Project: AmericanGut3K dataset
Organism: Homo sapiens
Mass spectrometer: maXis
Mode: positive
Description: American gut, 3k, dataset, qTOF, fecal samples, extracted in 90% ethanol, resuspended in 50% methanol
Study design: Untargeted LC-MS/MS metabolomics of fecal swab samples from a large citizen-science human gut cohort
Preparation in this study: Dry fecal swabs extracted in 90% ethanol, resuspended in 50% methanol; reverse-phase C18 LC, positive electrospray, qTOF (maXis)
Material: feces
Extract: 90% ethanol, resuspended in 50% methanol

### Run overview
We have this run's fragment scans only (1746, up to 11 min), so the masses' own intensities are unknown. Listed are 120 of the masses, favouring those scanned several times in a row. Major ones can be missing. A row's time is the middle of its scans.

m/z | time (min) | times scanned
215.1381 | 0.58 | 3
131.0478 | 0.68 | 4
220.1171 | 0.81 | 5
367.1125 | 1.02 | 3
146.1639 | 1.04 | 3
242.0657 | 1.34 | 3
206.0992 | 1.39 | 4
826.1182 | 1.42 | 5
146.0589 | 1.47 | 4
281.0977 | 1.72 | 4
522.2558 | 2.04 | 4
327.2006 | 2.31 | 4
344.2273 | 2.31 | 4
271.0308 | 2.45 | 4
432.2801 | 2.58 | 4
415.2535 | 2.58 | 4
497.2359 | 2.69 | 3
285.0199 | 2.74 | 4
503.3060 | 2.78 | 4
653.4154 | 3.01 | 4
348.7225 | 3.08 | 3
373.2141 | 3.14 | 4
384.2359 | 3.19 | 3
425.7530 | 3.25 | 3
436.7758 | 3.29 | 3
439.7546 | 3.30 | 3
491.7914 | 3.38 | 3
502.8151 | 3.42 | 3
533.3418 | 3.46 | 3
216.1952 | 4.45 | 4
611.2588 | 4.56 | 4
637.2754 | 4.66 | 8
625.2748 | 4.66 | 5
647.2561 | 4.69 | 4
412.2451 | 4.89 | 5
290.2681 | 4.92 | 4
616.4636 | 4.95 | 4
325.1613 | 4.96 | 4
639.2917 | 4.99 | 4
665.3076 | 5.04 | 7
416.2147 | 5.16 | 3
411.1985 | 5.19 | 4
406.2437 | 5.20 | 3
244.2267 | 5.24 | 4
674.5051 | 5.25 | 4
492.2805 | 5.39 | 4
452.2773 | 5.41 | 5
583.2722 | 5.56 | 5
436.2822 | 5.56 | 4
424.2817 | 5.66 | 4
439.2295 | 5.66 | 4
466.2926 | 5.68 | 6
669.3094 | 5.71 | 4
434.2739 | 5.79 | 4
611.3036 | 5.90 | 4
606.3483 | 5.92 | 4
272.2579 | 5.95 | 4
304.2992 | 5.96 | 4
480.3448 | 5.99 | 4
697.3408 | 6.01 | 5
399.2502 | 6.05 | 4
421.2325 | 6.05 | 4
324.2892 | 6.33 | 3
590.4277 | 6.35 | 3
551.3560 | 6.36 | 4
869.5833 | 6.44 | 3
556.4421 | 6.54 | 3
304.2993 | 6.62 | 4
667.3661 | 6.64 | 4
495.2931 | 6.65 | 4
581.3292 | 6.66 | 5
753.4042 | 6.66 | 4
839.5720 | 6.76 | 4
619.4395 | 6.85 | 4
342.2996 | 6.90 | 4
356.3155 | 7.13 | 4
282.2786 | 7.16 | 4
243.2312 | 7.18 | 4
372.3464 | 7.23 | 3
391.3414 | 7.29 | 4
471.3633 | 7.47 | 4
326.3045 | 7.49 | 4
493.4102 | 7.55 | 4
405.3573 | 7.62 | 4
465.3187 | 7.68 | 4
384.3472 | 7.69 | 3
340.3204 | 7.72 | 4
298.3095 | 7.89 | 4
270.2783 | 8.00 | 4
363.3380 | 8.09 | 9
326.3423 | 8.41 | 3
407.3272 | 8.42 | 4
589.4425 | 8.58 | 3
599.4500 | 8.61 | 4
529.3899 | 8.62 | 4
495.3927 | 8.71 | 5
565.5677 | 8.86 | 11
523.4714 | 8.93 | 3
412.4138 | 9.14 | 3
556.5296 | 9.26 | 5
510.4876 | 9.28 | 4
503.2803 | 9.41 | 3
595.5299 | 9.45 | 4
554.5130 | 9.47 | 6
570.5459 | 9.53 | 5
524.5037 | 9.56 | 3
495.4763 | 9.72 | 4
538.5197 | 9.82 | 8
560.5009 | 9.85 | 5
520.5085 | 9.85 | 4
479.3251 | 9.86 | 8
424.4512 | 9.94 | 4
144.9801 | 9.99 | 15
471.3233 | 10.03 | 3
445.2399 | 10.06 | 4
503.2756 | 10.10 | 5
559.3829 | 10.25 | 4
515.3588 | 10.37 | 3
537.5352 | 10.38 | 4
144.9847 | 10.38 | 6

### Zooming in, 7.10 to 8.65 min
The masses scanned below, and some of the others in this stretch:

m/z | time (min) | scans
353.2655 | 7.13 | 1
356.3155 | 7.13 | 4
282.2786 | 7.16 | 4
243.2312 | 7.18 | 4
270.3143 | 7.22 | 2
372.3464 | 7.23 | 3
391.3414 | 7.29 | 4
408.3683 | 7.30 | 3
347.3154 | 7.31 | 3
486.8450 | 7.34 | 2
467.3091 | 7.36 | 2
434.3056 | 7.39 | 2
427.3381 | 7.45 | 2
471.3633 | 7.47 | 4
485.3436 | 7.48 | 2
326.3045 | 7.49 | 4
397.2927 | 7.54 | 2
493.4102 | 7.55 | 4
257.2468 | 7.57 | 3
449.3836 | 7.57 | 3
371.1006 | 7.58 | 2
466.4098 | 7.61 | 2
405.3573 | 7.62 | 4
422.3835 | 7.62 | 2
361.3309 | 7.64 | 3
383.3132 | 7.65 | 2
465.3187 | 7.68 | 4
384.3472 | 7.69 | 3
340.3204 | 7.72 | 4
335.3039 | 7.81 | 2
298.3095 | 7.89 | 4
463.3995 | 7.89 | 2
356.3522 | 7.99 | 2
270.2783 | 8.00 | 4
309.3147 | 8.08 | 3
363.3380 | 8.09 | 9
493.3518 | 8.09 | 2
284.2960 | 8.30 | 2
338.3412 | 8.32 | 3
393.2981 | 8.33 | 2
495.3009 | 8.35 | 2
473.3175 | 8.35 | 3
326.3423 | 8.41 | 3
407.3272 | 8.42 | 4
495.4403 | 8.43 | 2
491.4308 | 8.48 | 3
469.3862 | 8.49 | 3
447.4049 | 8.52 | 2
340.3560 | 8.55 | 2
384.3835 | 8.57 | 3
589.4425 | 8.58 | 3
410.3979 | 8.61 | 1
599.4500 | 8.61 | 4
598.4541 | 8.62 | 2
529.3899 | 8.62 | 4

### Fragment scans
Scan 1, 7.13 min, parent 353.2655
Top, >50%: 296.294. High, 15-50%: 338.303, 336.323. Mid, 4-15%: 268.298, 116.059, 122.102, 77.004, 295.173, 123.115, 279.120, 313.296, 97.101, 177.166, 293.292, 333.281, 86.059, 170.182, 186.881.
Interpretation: Composition C19H38NaO4+; not identified further. This ion alone may not settle the call. Much of the strong signal is not assigned to this ion.

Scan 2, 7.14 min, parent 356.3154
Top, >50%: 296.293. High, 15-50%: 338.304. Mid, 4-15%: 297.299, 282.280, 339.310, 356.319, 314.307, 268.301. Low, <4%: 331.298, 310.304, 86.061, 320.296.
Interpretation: Ion C21H42NO3+, likely [M+H]+ of C21H41NO3; structure open. Confidence 0.83.
Annotated peaks: m/z 338.304 C21H40NO2+; m/z 296.293 C19H38NO+

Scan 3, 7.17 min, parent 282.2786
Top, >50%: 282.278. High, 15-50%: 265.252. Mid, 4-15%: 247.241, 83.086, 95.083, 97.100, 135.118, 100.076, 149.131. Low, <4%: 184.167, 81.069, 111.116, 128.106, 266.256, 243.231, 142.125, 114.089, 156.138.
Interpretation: Composition C18H36NO+; not identified further.

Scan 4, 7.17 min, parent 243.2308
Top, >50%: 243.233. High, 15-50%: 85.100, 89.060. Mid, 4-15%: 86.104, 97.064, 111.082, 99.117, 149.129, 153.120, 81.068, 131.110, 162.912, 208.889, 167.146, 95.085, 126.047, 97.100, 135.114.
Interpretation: Ion C15H31O2+, likely [M+H]+ of C15H30O2; structure open. Confidence 0.86. Likely class: Fatty Acyls.
Annotated peaks: m/z 99.117 C7H15+; m/z 97.100 C7H13+; m/z 97.064 C6H9O+; m/z 95.085 C7H11+; m/z 85.100 C6H13+; m/z 81.068 C6H9+

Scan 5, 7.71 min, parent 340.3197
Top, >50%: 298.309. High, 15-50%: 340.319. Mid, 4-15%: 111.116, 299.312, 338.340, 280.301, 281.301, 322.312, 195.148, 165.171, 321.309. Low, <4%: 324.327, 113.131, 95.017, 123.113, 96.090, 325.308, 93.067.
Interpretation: Composition C21H42NO2+; not identified further. Confidence 1.00.
Annotated peaks: m/z 340.319 precursor; m/z 298.309 C19H40NO+; m/z 111.116 C8H15+

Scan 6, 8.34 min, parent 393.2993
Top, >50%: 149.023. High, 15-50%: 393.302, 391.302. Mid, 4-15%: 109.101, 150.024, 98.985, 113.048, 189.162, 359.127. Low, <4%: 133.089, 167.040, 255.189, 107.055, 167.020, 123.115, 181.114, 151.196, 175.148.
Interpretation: Best ion formula, uncertain: C24H41O4+. A better scan would help confirm this. Confidence 0.72.
Annotated peaks: m/z 189.162 C14H21+; m/z 149.023 C8H5O3+; m/z 109.101 C8H13+
Structure candidates for C24H40O4 [M+H]+, most likely first: 12,12-diethoxydodec-1-enoxymethoxymethylbenzene, CCOC(CCCCCCCCCC=COCOCc1ccccc1)OCC (0.09); CC1CCC(C(C)C)C(OC(=O)C=CC(=O)OC2CC(C)CCC2C(C)C)C1 (0.05); other (0.86)

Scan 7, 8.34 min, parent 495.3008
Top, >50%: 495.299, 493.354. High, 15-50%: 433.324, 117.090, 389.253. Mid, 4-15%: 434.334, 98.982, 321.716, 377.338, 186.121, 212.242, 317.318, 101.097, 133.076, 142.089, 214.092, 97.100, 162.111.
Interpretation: Low-mass fragments fit 162.111 C7H16NO3+, 117.090 C6H13O2+.

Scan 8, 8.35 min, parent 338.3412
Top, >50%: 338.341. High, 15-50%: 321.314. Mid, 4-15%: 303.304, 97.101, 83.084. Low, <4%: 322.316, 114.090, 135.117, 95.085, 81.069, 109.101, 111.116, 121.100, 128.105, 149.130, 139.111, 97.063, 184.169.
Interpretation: Low-mass fragments fit 139.111 C9H15O+, 121.100 C9H13+, 111.116 C8H15+, 109.101 C8H13+, 95.085 C7H11+, 83.084 C6H11+, 81.069 C6H9+.

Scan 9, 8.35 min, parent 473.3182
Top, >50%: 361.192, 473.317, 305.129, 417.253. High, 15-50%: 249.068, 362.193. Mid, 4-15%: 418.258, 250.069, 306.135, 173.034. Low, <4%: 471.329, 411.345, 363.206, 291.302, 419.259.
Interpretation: Ion C29H46O3P+, likely [M+H]+ of C29H45O3P; structure open.

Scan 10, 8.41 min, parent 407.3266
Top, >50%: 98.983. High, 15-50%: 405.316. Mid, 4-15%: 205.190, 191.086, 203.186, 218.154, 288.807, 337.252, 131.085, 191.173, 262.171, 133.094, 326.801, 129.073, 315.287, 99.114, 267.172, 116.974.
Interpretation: Best ion formula, uncertain: C22H48O4P+. A better scan would help confirm this. Confidence 0.80.
Annotated peaks: m/z 131.085 C10H11+; m/z 98.983 H4O4P+

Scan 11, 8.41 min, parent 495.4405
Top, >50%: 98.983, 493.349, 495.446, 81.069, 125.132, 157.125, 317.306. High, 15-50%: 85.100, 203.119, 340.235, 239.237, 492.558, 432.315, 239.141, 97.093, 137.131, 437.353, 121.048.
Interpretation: Low-mass fragments fit 137.131 C10H17+, 125.132 C9H17+, 85.100 C6H13+, 81.069 C6H9+.

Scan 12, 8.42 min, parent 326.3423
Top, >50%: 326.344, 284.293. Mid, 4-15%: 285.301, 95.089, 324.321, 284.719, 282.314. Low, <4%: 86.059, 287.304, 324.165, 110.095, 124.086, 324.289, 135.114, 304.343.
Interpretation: Mass differences fit C3H6 to 284.293. Low-mass fragments fit 124.086 C6H10N3+, 110.095 C7H12N+, 86.059 C4H8NO+. Tentative formulas, best first: C21H44NO+, score 0.48.

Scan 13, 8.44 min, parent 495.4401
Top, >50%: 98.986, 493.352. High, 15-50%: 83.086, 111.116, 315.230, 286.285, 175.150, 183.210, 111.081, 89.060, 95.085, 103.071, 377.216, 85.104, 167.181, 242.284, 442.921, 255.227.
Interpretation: Best ion formula, uncertain: C31H59O4+.

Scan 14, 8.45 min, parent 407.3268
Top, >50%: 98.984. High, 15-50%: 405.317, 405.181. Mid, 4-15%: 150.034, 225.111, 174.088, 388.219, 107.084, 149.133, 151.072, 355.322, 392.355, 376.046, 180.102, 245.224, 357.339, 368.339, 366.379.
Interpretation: Best ion formula, uncertain: C22H48O4P+. A better scan would help confirm this. Confidence 0.81.
Annotated peaks: m/z 107.084 C8H11+; m/z 98.984 H4O4P+

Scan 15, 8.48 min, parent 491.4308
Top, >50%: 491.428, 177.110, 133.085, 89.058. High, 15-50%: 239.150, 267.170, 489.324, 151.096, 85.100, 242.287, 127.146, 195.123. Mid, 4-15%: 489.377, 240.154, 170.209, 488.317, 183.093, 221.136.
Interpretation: Ion C28H59O6+, likely [M+H]+ of C28H58O6; structure open.

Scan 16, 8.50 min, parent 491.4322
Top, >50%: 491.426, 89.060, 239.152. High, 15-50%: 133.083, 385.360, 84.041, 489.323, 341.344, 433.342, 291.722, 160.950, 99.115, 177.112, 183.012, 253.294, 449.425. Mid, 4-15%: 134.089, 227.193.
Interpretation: Best ion formula, uncertain: C28H59O6+. A better scan would help confirm this. Much of the strong signal is not assigned to this ion.

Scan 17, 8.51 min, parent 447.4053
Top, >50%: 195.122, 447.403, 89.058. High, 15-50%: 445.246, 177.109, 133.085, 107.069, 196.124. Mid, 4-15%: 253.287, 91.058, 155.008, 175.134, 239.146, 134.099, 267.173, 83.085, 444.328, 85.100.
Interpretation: [M+H]+ of C26H54O5; a weak lead is 2-[2-[2-(2-octadecoxyethoxy)ethoxy]ethoxy]ethanol, CCCCCCCCCCCCCCCCCCOCCOCCOCCOCCO or something close to it. A better scan would help confirm this. Confidence 0.62.
Annotated peaks: m/z 447.403 precursor; m/z 253.287 C18H37+; m/z 195.122 C8H19O5+; m/z 107.069 C4H11O3+; m/z 85.100 C6H13+; m/z 83.085 C6H11+

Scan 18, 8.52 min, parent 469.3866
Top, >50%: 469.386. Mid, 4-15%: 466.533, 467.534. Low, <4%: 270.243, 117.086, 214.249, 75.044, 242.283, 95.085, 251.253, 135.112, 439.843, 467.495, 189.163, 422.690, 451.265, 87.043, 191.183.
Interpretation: Elutes with scan 17, and the two masses fit one molecule, C26H54O5, as [M+H]+ there and [M+Na]+ here. Going by this scan only: Low-mass fragments fit 135.112 C5H15N2O2+, 95.085 C7H11+, 87.043 C4H7O2+.

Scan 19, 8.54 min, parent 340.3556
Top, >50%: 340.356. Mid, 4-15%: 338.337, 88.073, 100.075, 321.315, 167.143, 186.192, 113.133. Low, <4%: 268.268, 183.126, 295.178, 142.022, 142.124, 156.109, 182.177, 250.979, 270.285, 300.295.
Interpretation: Composition C22H46NO+; not identified further. A better scan would help confirm this.

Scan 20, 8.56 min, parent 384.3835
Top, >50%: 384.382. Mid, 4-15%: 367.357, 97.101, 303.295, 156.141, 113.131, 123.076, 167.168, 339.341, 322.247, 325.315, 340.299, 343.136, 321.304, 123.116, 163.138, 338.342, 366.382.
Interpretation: Best ion formula, uncertain: C24H50NO2+.

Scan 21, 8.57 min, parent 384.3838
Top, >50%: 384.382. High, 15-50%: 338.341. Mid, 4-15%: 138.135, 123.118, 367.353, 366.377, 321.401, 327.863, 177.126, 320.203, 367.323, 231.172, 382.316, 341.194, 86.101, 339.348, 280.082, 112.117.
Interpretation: Best ion formula, uncertain: C24H50NO2+.

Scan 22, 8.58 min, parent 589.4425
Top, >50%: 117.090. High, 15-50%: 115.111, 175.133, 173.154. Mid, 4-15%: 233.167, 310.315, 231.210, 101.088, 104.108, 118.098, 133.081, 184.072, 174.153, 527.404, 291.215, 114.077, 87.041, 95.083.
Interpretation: Best ion formula, uncertain: C36H61O6+. A better scan would help confirm this. Confidence 0.59.
Annotated peaks: m/z 527.404 C34H55O4+; m/z 291.215 C15H31O5+; m/z 117.090 C6H13O2+; m/z 115.111 C7H15O+

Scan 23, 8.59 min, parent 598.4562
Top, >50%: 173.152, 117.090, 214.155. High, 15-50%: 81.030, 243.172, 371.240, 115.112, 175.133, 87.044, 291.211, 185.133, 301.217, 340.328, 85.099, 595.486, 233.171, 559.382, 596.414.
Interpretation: Low-mass fragments fit 117.090 C6H13O2+.

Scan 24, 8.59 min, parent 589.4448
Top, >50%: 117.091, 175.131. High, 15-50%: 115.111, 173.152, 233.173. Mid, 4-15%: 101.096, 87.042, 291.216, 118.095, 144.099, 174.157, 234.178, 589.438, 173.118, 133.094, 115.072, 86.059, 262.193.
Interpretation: Best ion formula, uncertain: C36H61O6+. A better scan would help confirm this. Confidence 0.78.
Annotated peaks: m/z 589.438 precursor; m/z 233.173 C12H25O4+; m/z 175.131 C9H19O3+; m/z 173.152 C10H21O2+; m/z 117.091 C6H13O2+; m/z 115.111 C7H15O+; m/z 101.096 C6H13O+; m/z 87.042 C4H7O2+

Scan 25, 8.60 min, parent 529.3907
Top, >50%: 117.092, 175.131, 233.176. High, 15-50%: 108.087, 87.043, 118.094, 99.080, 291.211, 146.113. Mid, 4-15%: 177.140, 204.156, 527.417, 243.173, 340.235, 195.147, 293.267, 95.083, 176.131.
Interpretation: Best ion formula, uncertain: C33H53O5+. A better scan would help confirm this.

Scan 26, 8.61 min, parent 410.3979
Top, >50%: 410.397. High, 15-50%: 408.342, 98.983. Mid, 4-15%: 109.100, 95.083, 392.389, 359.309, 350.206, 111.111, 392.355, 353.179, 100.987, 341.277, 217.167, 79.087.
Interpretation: Best ion formula, uncertain: C26H52NO2+. A better scan would help confirm this.

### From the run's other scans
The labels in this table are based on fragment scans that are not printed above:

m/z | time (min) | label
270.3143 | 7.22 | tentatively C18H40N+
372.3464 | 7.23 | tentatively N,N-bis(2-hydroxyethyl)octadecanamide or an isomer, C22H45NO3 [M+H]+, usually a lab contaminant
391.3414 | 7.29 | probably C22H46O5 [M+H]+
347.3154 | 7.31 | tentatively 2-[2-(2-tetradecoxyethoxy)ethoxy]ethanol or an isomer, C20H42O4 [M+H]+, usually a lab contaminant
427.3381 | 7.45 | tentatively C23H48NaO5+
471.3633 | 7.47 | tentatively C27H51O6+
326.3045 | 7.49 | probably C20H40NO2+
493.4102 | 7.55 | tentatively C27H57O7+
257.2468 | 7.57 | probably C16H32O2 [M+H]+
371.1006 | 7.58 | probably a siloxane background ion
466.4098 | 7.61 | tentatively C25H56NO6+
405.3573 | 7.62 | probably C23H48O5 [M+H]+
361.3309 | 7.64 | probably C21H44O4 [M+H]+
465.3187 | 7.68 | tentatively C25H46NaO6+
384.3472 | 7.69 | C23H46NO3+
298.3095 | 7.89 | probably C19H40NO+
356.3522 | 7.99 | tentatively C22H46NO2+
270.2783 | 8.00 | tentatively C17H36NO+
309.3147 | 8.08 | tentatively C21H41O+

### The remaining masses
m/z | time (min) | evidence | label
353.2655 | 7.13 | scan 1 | probably C19H38NaO4+ (the spectrum may be mixed)
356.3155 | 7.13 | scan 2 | probably C21H41NO3 [M+H]+
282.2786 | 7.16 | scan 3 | probably C18H36NO+
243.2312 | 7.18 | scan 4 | probably C15H30O2 [M+H]+
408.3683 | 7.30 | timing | probably [M+NH4]+ of the molecule that gives 391.3414 (C22H46O5)
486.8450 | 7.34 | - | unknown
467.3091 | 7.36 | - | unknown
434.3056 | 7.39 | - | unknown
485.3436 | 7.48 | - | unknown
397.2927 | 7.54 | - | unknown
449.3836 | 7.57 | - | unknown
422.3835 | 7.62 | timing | probably [M+NH4]+ of the molecule that gives 405.3573 (C23H48O5)
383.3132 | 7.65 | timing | probably [M+Na]+ of the molecule that gives 361.3309 (C21H44O4)
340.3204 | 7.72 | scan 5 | C21H42NO2+
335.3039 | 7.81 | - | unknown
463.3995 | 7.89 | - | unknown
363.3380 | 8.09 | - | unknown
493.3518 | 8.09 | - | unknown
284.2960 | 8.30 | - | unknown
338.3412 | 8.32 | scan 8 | unknown
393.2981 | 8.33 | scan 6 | tentatively C24H41O4+
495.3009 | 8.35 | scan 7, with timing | probably [M+Na]+ of the molecule that gives 473.3175 (C29H45O3P)
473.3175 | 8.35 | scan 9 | probably C29H45O3P [M+H]+
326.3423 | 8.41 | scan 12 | unknown
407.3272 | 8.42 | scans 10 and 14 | tentatively C22H48O4P+
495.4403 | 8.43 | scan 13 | tentatively C31H59O4+
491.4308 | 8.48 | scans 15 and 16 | probably C28H58O6 [M+H]+
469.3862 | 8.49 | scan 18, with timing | probably [M+Na]+ of the molecule that gives 447.4049 (C26H54O5), usually a lab contaminant
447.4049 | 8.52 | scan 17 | tentatively 2-[2-[2-(2-octadecoxyethoxy)ethoxy]ethoxy]ethanol or an isomer, C26H54O5 [M+H]+, usually a lab contaminant
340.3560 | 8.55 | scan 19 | probably C22H46NO+
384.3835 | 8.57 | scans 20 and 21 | tentatively C24H50NO2+
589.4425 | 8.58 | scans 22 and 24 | tentatively C36H61O6+
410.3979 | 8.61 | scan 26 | tentatively C26H52NO2+
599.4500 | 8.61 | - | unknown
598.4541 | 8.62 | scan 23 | unknown
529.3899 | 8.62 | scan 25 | tentatively C33H53O5+

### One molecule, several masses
- At 7.29 min, 2 masses probably come from one molecule, C22H46O5: 391.3414 [M+H]+ and 408.3683 [M+NH4]+.
- At 7.62 min, 2 masses probably come from one molecule, C23H48O5: 405.3573 [M+H]+ and 422.3835 [M+NH4]+.
- At 7.64 min, 2 masses probably come from one molecule, C21H44O4: 361.3309 [M+H]+ and 383.3132 [M+Na]+.
- At 8.35 min, 2 masses probably come from one molecule, C29H45O3P: 473.3175 [M+H]+ and 495.3009 [M+Na]+.
- At 8.52 min, 2 masses probably come from one molecule, tentatively 2-[2-[2-(2-octadecoxyethoxy)ethoxy]ethoxy]ethanol or an isomer (C26H54O5), usually a lab contaminant: 447.4049 [M+H]+ and 469.3862 [M+Na]+.